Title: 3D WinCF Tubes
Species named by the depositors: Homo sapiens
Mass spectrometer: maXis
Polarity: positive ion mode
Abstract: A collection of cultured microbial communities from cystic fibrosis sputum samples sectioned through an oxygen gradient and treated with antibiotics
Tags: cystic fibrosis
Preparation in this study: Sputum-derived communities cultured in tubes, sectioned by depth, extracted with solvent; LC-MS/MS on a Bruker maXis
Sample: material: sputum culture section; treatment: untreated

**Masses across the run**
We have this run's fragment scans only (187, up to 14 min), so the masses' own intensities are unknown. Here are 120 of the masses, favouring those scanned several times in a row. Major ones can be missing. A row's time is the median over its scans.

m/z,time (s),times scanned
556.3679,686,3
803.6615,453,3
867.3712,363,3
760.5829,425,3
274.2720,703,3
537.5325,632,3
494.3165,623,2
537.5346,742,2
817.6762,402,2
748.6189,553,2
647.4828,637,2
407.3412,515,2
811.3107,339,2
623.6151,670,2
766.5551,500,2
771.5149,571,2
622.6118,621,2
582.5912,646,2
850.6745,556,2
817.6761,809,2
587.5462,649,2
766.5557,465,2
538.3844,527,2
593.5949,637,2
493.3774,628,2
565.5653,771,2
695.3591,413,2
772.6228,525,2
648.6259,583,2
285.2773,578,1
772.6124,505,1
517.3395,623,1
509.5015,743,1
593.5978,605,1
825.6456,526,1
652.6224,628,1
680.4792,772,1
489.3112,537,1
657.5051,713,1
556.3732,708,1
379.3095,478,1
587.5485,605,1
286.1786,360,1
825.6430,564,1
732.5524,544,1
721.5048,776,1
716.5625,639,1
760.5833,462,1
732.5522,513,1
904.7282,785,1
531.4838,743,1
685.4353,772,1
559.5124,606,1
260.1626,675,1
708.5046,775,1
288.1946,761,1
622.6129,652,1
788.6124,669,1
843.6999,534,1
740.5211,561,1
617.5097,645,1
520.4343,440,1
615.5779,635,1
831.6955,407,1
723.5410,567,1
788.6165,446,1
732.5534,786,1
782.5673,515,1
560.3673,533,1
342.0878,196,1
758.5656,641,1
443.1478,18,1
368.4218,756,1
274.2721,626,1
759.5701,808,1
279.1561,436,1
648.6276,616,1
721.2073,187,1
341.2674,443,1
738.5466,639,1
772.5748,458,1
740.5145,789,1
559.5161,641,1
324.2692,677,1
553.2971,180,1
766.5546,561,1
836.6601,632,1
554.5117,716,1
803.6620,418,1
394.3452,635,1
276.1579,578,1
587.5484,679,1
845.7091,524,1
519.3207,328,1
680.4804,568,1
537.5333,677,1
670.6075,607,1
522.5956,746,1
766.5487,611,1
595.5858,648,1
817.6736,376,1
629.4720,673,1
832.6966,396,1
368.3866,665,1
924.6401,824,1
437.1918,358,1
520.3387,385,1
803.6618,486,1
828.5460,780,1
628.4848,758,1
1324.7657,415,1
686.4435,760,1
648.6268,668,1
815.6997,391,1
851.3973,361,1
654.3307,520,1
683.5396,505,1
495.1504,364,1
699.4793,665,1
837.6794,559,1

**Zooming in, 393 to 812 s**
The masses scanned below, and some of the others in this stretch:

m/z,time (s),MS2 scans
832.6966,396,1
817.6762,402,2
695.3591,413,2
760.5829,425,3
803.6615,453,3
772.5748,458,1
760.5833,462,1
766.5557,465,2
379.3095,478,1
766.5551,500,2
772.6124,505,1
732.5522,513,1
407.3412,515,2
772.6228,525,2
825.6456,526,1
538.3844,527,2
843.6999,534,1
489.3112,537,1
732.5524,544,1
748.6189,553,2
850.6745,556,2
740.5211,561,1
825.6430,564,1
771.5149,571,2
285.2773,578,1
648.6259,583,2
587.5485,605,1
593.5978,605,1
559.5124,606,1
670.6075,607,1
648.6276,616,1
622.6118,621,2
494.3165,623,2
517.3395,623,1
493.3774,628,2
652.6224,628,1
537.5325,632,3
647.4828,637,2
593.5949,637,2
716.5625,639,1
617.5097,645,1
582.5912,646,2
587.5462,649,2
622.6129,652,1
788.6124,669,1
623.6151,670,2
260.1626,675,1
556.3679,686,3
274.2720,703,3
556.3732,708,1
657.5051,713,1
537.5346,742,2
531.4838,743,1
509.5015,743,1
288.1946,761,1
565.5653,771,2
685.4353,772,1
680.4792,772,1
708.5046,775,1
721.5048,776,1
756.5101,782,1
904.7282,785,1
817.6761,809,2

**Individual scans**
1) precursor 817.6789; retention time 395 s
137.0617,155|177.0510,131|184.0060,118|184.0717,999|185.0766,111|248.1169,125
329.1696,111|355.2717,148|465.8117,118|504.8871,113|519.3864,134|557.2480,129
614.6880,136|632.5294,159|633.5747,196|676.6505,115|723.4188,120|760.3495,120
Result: Probably PC O-38:2, C46H90NO7P, as [M+NH4]+.

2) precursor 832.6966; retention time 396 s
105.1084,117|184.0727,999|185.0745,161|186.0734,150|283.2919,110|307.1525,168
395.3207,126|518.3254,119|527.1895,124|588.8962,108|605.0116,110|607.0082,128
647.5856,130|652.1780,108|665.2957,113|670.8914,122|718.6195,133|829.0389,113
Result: Best ion formula, uncertain: C47H96N2O7P+. The selected precursor is its M+1 isotope peak.

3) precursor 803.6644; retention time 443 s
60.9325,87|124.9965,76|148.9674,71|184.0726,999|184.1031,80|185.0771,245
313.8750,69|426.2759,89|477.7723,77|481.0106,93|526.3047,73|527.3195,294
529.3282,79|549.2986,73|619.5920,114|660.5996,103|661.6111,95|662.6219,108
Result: Best ion formula, uncertain: C45H92N2O7P+.
Peak formulas, by exact mass: 124.9965 C4HN2O3+; 660.5996 C39H83NO4P+; 662.6219 C39H85NO4P+

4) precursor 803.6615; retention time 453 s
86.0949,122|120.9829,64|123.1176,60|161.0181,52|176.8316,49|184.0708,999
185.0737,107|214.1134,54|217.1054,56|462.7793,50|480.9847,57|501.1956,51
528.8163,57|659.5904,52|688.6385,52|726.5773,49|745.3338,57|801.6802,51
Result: Best ion formula, uncertain: C45H92N2O7P+. (p = 0.84).
Peak formulas, by exact mass: 86.0949 C5H12N+; 123.1176 C9H15+; 726.5773 C42H81NO6P+

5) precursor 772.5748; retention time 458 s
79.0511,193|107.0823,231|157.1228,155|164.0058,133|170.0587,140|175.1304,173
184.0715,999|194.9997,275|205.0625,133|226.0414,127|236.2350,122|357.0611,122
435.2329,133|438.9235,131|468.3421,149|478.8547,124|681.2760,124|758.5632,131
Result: Small ions: 157.1228 C9H17O2+. No confident formula. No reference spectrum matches.

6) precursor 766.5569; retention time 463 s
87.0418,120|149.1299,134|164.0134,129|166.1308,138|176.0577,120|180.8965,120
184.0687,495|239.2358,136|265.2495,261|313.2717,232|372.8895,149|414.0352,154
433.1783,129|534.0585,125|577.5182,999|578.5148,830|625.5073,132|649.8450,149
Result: Best ion formula, uncertain: C40H81NO10P+. (p = 0.84).
Peak formulas, by exact mass: 239.2358 C16H31O+; 265.2495 C18H33O+; 313.2717 C19H37O3+; 577.5182 C37H69O4+; 578.5148 C36H68NO4+

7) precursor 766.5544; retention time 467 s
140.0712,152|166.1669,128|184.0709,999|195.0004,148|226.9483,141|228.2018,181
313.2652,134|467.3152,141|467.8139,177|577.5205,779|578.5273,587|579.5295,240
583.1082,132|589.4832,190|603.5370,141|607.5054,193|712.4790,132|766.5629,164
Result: Best ion formula, uncertain: C40H81NO10P+. This scan alone may not settle the call. (p = 0.77).
Peak formulas, by exact mass: 467.3152 C23H48O7P+; 577.5205 C37H69O4+; 578.5273 C33H73NO4P+; 589.4832 C37H65O5+; 603.5370 C39H71O4+; 607.5054 C34H72O6P+; 766.5629 C40H81NO10P+ (precursor)

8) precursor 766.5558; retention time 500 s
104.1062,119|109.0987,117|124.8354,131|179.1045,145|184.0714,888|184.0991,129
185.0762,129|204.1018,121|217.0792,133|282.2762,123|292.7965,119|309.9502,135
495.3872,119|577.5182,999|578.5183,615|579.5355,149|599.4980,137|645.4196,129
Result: Best ion formula, uncertain: C40H81NO10P+. (p = 0.80).
Peak formulas, by exact mass: 179.1045 C11H15O2+; 204.1018 C12H14NO2+; 282.2762 C18H36NO+; 577.5182 C37H69O4+; 579.5355 C37H71O4+

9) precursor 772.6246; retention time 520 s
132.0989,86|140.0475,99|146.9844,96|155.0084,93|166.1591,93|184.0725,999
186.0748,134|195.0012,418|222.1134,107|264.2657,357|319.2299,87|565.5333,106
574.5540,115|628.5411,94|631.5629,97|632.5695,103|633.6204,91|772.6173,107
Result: Tentatively the lipid PC O-36:2 (C44H86NO7P, [M+H]+). (p = 0.58).
Peak formulas, by exact mass: 140.0475 C3H11NO3P+; 146.9844 C4H4O4P+; 166.1591 C11H20N+; 222.1134 C12H16NO3+; 264.2657 C18H34N+; 574.5540 C38H72NO2+; 628.5411 C37H75NO4P+; 631.5629 C41H75O4+; 632.5695 C37H79NO4P+; 633.6204 C42H81O3+; 772.6173 C44H87NO7P+ (precursor)

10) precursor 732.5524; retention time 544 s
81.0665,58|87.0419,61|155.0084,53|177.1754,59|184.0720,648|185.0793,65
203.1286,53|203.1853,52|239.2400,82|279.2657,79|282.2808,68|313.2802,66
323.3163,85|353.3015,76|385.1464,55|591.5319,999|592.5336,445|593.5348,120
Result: The ion is C40H79NO8P+. (p = 0.99). Class: Glycerophospholipids.
Peak formulas, by exact mass: 185.0793 C9H13O4+; 203.1286 C10H19O4+; 279.2657 C19H35O+; 353.3015 C22H41O3+; 591.5319 C38H71O4+

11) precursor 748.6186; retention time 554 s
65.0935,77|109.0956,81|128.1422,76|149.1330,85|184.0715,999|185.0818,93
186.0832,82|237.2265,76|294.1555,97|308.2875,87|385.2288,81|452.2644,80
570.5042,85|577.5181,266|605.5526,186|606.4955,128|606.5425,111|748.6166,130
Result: ether phosphatidylcholine; PC O-34:0; C42H86NO7P; [M+H]+.
Peak formulas, by exact mass: 128.1422 C8H18N+; 149.1330 C11H17+; 185.0818 C9H13O4+; 605.5526 C39H73O4+; 748.6166 C42H87NO7P+ (precursor)

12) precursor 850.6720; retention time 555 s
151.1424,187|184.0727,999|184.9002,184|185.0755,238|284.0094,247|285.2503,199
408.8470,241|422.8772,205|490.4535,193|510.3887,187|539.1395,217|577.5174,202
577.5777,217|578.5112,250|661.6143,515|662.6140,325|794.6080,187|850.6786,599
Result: ether phosphatidylcholine; PC O-42:5; C50H92NO7P; [M+H]+.
Peak formulas, by exact mass: 510.3887 C26H57NO6P+; 577.5174 C37H69O4+; 578.5112 C36H68NO4+; 661.6143 C43H81O4+; 662.6140 C39H85NO4P+; 794.6080 C46H85NO7P+ (C4H8 lost)

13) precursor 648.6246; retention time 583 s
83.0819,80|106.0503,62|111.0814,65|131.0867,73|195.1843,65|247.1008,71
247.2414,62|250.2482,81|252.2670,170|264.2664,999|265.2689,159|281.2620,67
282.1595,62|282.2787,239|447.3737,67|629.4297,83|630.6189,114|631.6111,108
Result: [M+H]+ of Cer 18:1;O2/24:1, C42H81NO3 (rule-based lipid annotation).
Peak formulas, by exact mass: 106.0503 C3H8NO3+; 111.0814 C7H11O+; 247.2414 C18H31+; 252.2670 C17H34N+; 264.2664 C18H34N+; 282.2787 C18H36NO+; 630.6189 C42H80NO2+ (H2O lost)

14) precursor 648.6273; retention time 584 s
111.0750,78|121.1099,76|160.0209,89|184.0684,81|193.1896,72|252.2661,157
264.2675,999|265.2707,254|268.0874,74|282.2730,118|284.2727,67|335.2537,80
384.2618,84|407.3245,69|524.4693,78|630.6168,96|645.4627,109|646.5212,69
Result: Probably Cer 42:2;O2, C42H81NO3, as [M+H]+. (p = 0.75).
Peak formulas, by exact mass: 252.2661 C17H34N+; 264.2675 C18H34N+; 630.6168 C42H80NO2+ (H2O lost)

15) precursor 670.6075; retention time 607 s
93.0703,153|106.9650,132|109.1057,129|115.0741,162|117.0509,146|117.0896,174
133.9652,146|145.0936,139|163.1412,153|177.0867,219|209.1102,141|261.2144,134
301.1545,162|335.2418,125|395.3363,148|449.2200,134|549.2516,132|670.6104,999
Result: Best ion formula, uncertain: C42H81NNaO3+. This ion alone may not settle the call.

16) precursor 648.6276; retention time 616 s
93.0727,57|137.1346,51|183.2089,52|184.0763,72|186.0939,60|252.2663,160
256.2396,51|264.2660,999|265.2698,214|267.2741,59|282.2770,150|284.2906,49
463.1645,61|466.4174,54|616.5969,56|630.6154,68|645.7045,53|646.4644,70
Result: Lipid: Cer 18:1;O2/24:1 (C42H81NO3, [M+H]+).
Peak formulas, by exact mass: 183.2089 C13H27+; 252.2663 C17H34N+; 264.2660 C18H34N+; 282.2770 C18H36NO+; 616.5969 C41H78NO2+ (CH4O lost); 630.6154 C42H80NO2+ (H2O lost)

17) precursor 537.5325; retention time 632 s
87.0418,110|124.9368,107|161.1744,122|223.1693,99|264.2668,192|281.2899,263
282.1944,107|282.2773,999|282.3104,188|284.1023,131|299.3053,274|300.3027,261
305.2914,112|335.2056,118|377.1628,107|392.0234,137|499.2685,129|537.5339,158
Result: C34H69N2O2+; most likely C34H68N2O2 as [M+H]+. No structure assigned. This scan alone may not settle the call. (p = 0.70).
Possible structures for C34H68N2O2 [M+H]+ (probability): N-[2-(hexadecanoylamino)ethyl]hexadecanamide, CCCCCCCCCCCCCCCC(=O)NCCNC(=O)CCCCCCCCCCCCCCC, p=24%; 2-hexyl-N-[2-(2-hexyldecanoylamino)ethyl]decanamide, CCCCCCCCC(CCCCCC)C(=O)NCCNC(=O)C(CCCCCC)CCCCCCCC, p=3%; other, p=73%
Peak formulas, by exact mass: 223.1693 C14H23O2+; 264.2668 C18H34N+; 282.2773 C18H36NO+; 299.3053 C18H39N2O+; 537.5339 C34H69N2O2+ (precursor)

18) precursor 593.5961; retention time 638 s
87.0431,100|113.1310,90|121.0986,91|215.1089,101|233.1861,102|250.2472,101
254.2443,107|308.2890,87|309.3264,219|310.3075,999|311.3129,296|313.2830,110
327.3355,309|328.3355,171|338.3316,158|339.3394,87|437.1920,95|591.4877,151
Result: C38H77N2O2+; most likely C38H76N2O2 as [M+H]+. No structure assigned. (p = 0.75).
Possible structures for C38H76N2O2 [M+H]+ (probability): CCCCCCCCCCCCCCCCCC(=O)NCCNC(=O)CCCCCCCCCCCCCCCCC, p=44%; CC(C)CCCCCCCCCCCCCCC(=O)NCCNC(=O)CCCCCCCCCCCCCCC(C)C, p=7%; other, p=49%
Peak formulas, by exact mass: 87.0431 C4H7O2+; 113.1310 C8H17+; 309.3264 C20H41N2+; 310.3075 C20H40NO+; 313.2830 C18H37N2O2+; 327.3355 C20H43N2O+

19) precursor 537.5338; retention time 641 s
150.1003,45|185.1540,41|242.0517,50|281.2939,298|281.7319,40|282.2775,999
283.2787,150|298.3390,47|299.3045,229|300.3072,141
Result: C34H69N2O2+; most likely C34H68N2O2 as [M+H]+. No structure assigned. This scan alone may not settle the call. (p = 0.72).
Possible structures for C34H68N2O2 [M+H]+ (probability): N-[2-(hexadecanoylamino)ethyl]hexadecanamide, CCCCCCCCCCCCCCCC(=O)NCCNC(=O)CCCCCCCCCCCCCCC, p=22%; 2-hexyl-N-[2-(2-hexyldecanoylamino)ethyl]decanamide, CCCCCCCCC(CCCCCC)C(=O)NCCNC(=O)C(CCCCCC)CCCCCCCC, p=3%; other, p=75%
Peak formulas, by exact mass: 185.1540 C11H21O2+; 281.2939 C18H37N2+; 282.2775 C18H36NO+; 299.3045 C18H39N2O+

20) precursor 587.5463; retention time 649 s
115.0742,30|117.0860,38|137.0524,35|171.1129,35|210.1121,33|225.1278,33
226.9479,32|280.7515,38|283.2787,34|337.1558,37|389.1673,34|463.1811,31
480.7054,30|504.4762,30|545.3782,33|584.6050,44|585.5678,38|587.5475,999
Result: Best ion formula, uncertain: C36H72N2NaO2+. This ion alone may not settle the call.

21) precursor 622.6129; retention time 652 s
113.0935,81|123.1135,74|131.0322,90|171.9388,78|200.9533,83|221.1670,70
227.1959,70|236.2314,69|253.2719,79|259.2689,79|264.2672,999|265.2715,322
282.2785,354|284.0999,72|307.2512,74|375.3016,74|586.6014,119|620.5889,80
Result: Lipid: Cer 18:1;O2/22:0 (C40H79NO3, [M+H]+).
Peak formulas, by exact mass: 264.2672 C18H34N+; 282.2785 C18H36NO+

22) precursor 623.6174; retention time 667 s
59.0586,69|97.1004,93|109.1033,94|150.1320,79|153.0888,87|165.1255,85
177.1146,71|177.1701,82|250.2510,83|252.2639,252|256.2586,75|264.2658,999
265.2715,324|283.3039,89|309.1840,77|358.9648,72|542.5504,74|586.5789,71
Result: Small ions: 97.1004 C7H13+. No confident formula. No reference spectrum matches.

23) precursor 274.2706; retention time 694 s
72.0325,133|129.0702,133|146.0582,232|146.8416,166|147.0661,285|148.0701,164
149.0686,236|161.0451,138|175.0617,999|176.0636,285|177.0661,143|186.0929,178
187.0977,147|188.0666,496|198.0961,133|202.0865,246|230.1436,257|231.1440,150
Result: No confident formula. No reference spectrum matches.

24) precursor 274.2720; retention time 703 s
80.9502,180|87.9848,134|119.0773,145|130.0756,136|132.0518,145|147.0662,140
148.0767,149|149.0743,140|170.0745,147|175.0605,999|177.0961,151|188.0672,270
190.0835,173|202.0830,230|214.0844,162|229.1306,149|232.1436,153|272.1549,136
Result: No confident formula. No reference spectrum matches.

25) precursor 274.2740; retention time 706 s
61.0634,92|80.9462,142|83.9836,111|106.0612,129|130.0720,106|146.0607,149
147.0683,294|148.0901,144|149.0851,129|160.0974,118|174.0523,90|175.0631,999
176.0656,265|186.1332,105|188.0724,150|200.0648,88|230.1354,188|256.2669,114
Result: Best ion formula, uncertain: C16H36NO2+. Some main peaks are unassigned, so the spectrum may be mixed.

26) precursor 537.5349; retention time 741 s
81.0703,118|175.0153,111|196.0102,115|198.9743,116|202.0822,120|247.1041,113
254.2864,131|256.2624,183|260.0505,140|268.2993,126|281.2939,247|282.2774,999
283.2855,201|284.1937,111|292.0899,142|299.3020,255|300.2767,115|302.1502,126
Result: Best ion formula, uncertain: C34H69N2O2+. (p = 0.56).
Possible structures for C34H68N2O2 [M+H]+ (probability): N-[2-(hexadecanoylamino)ethyl]hexadecanamide, CCCCCCCCCCCCCCCC(=O)NCCNC(=O)CCCCCCCCCCCCCCC, p=38%; other, p=62%
Peak formulas, by exact mass: 81.0703 C6H9+; 256.2624 C16H34NO+; 268.2993 C18H38N+; 281.2939 C18H37N2+; 282.2774 C18H36NO+; 299.3020 C18H39N2O+

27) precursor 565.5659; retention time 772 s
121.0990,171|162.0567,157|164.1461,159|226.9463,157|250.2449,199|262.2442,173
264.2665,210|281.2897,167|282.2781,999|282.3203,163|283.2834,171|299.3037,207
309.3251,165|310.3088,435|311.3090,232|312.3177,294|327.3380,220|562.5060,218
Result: Best ion formula, uncertain: C36H73N2O2+. This spectrum alone may not be enough to confirm it. Some main peaks are unassigned, so the spectrum may be mixed.

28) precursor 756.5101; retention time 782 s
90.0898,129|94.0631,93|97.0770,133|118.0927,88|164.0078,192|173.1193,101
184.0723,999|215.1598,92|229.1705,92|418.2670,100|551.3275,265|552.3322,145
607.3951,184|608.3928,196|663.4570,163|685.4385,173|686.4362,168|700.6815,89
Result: Tentatively the lipid PS 35:2 (C41H76NO10P, [M+H-H2O]+). This scan alone may not settle the call. (p = 0.62).
Peak formulas, by exact mass: 90.0898 C4H12NO+; 418.2670 C21H41NO5P+; 552.3322 C26H51NO9P+; 607.3951 C31H60O9P+; 608.3928 C30H59NO9P+; 663.4570 C35H68O9P+ (C6H7N lost); 685.4385 C37H66O9P+ (C4H9N lost); 686.4362 C36H65NO9P+ (C5H10 lost)

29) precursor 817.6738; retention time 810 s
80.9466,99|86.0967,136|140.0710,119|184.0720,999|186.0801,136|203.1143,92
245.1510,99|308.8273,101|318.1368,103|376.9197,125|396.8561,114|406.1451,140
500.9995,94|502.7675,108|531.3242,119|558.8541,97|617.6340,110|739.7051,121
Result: Tentatively the lipid PC O-38:2 (C46H90NO7P, [M+NH4]+). This scan alone may not settle the call. (p = 0.69).
Peak formulas, by exact mass: 86.0967 C5H12N+; 140.0710 C7H10NO2+; 245.1510 C16H21O2+; 617.6340 C41H81N2O+

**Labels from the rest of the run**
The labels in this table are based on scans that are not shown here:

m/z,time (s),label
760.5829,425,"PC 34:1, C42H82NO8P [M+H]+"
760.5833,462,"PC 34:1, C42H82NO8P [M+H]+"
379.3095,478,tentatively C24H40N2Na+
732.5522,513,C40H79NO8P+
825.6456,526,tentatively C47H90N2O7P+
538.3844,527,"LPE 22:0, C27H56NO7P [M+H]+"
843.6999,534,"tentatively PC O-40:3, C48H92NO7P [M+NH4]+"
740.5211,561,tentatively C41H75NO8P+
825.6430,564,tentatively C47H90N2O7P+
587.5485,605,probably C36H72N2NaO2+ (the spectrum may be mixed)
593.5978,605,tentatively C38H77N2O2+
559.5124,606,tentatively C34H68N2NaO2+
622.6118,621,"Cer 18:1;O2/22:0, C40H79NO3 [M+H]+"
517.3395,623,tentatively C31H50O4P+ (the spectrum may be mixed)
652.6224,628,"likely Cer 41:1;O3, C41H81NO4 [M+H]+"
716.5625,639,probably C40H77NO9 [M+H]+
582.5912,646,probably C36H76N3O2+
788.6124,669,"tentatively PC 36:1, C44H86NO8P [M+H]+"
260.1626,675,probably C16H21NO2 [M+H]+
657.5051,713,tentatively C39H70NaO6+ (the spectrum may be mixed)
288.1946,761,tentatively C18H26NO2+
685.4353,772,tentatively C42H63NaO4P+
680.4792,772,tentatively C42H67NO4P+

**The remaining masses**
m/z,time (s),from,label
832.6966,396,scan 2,perhaps an isotope peak of C47H96N2O7P+
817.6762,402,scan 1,"likely PC O-38:2, C46H90NO7P [M+NH4]+"
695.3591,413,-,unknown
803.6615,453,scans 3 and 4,tentatively C45H92N2O7P+
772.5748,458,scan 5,unknown
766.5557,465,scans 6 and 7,tentatively C40H81NO10P+
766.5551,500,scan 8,tentatively C40H81NO10P+
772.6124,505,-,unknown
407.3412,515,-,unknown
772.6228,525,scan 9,"tentatively PC O-36:2, C44H86NO7P [M+H]+"
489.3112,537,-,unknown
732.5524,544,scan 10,C40H79NO8P+
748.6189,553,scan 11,"PC O-34:0, C42H86NO7P [M+H]+"
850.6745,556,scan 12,"PC O-42:5, C50H92NO7P [M+H]+"
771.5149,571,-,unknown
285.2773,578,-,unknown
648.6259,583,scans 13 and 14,"Cer 18:1;O2/24:1, C42H81NO3 [M+H]+"
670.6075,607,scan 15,tentatively C42H81NNaO3+
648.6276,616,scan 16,"Cer 18:1;O2/24:1, C42H81NO3 [M+H]+"
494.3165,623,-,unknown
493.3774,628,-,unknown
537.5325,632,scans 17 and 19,probably C34H68N2O2 [M+H]+
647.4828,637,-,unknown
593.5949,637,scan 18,probably C38H76N2O2 [M+H]+
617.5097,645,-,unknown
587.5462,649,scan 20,tentatively C36H72N2NaO2+
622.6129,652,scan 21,"Cer 18:1;O2/22:0, C40H79NO3 [M+H]+"
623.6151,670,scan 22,unknown
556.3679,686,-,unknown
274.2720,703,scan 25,tentatively C16H36NO2+ (the spectrum may be mixed)
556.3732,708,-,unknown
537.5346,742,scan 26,tentatively C34H69N2O2+
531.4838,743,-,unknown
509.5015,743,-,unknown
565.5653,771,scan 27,tentatively C36H73N2O2+ (the spectrum may be mixed)
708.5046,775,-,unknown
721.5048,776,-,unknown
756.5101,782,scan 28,"tentatively PS 35:2, C41H76NO10P [M+H-H2O]+"
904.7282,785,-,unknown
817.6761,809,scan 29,"tentatively PC O-38:2, C46H90NO7P [M+NH4]+"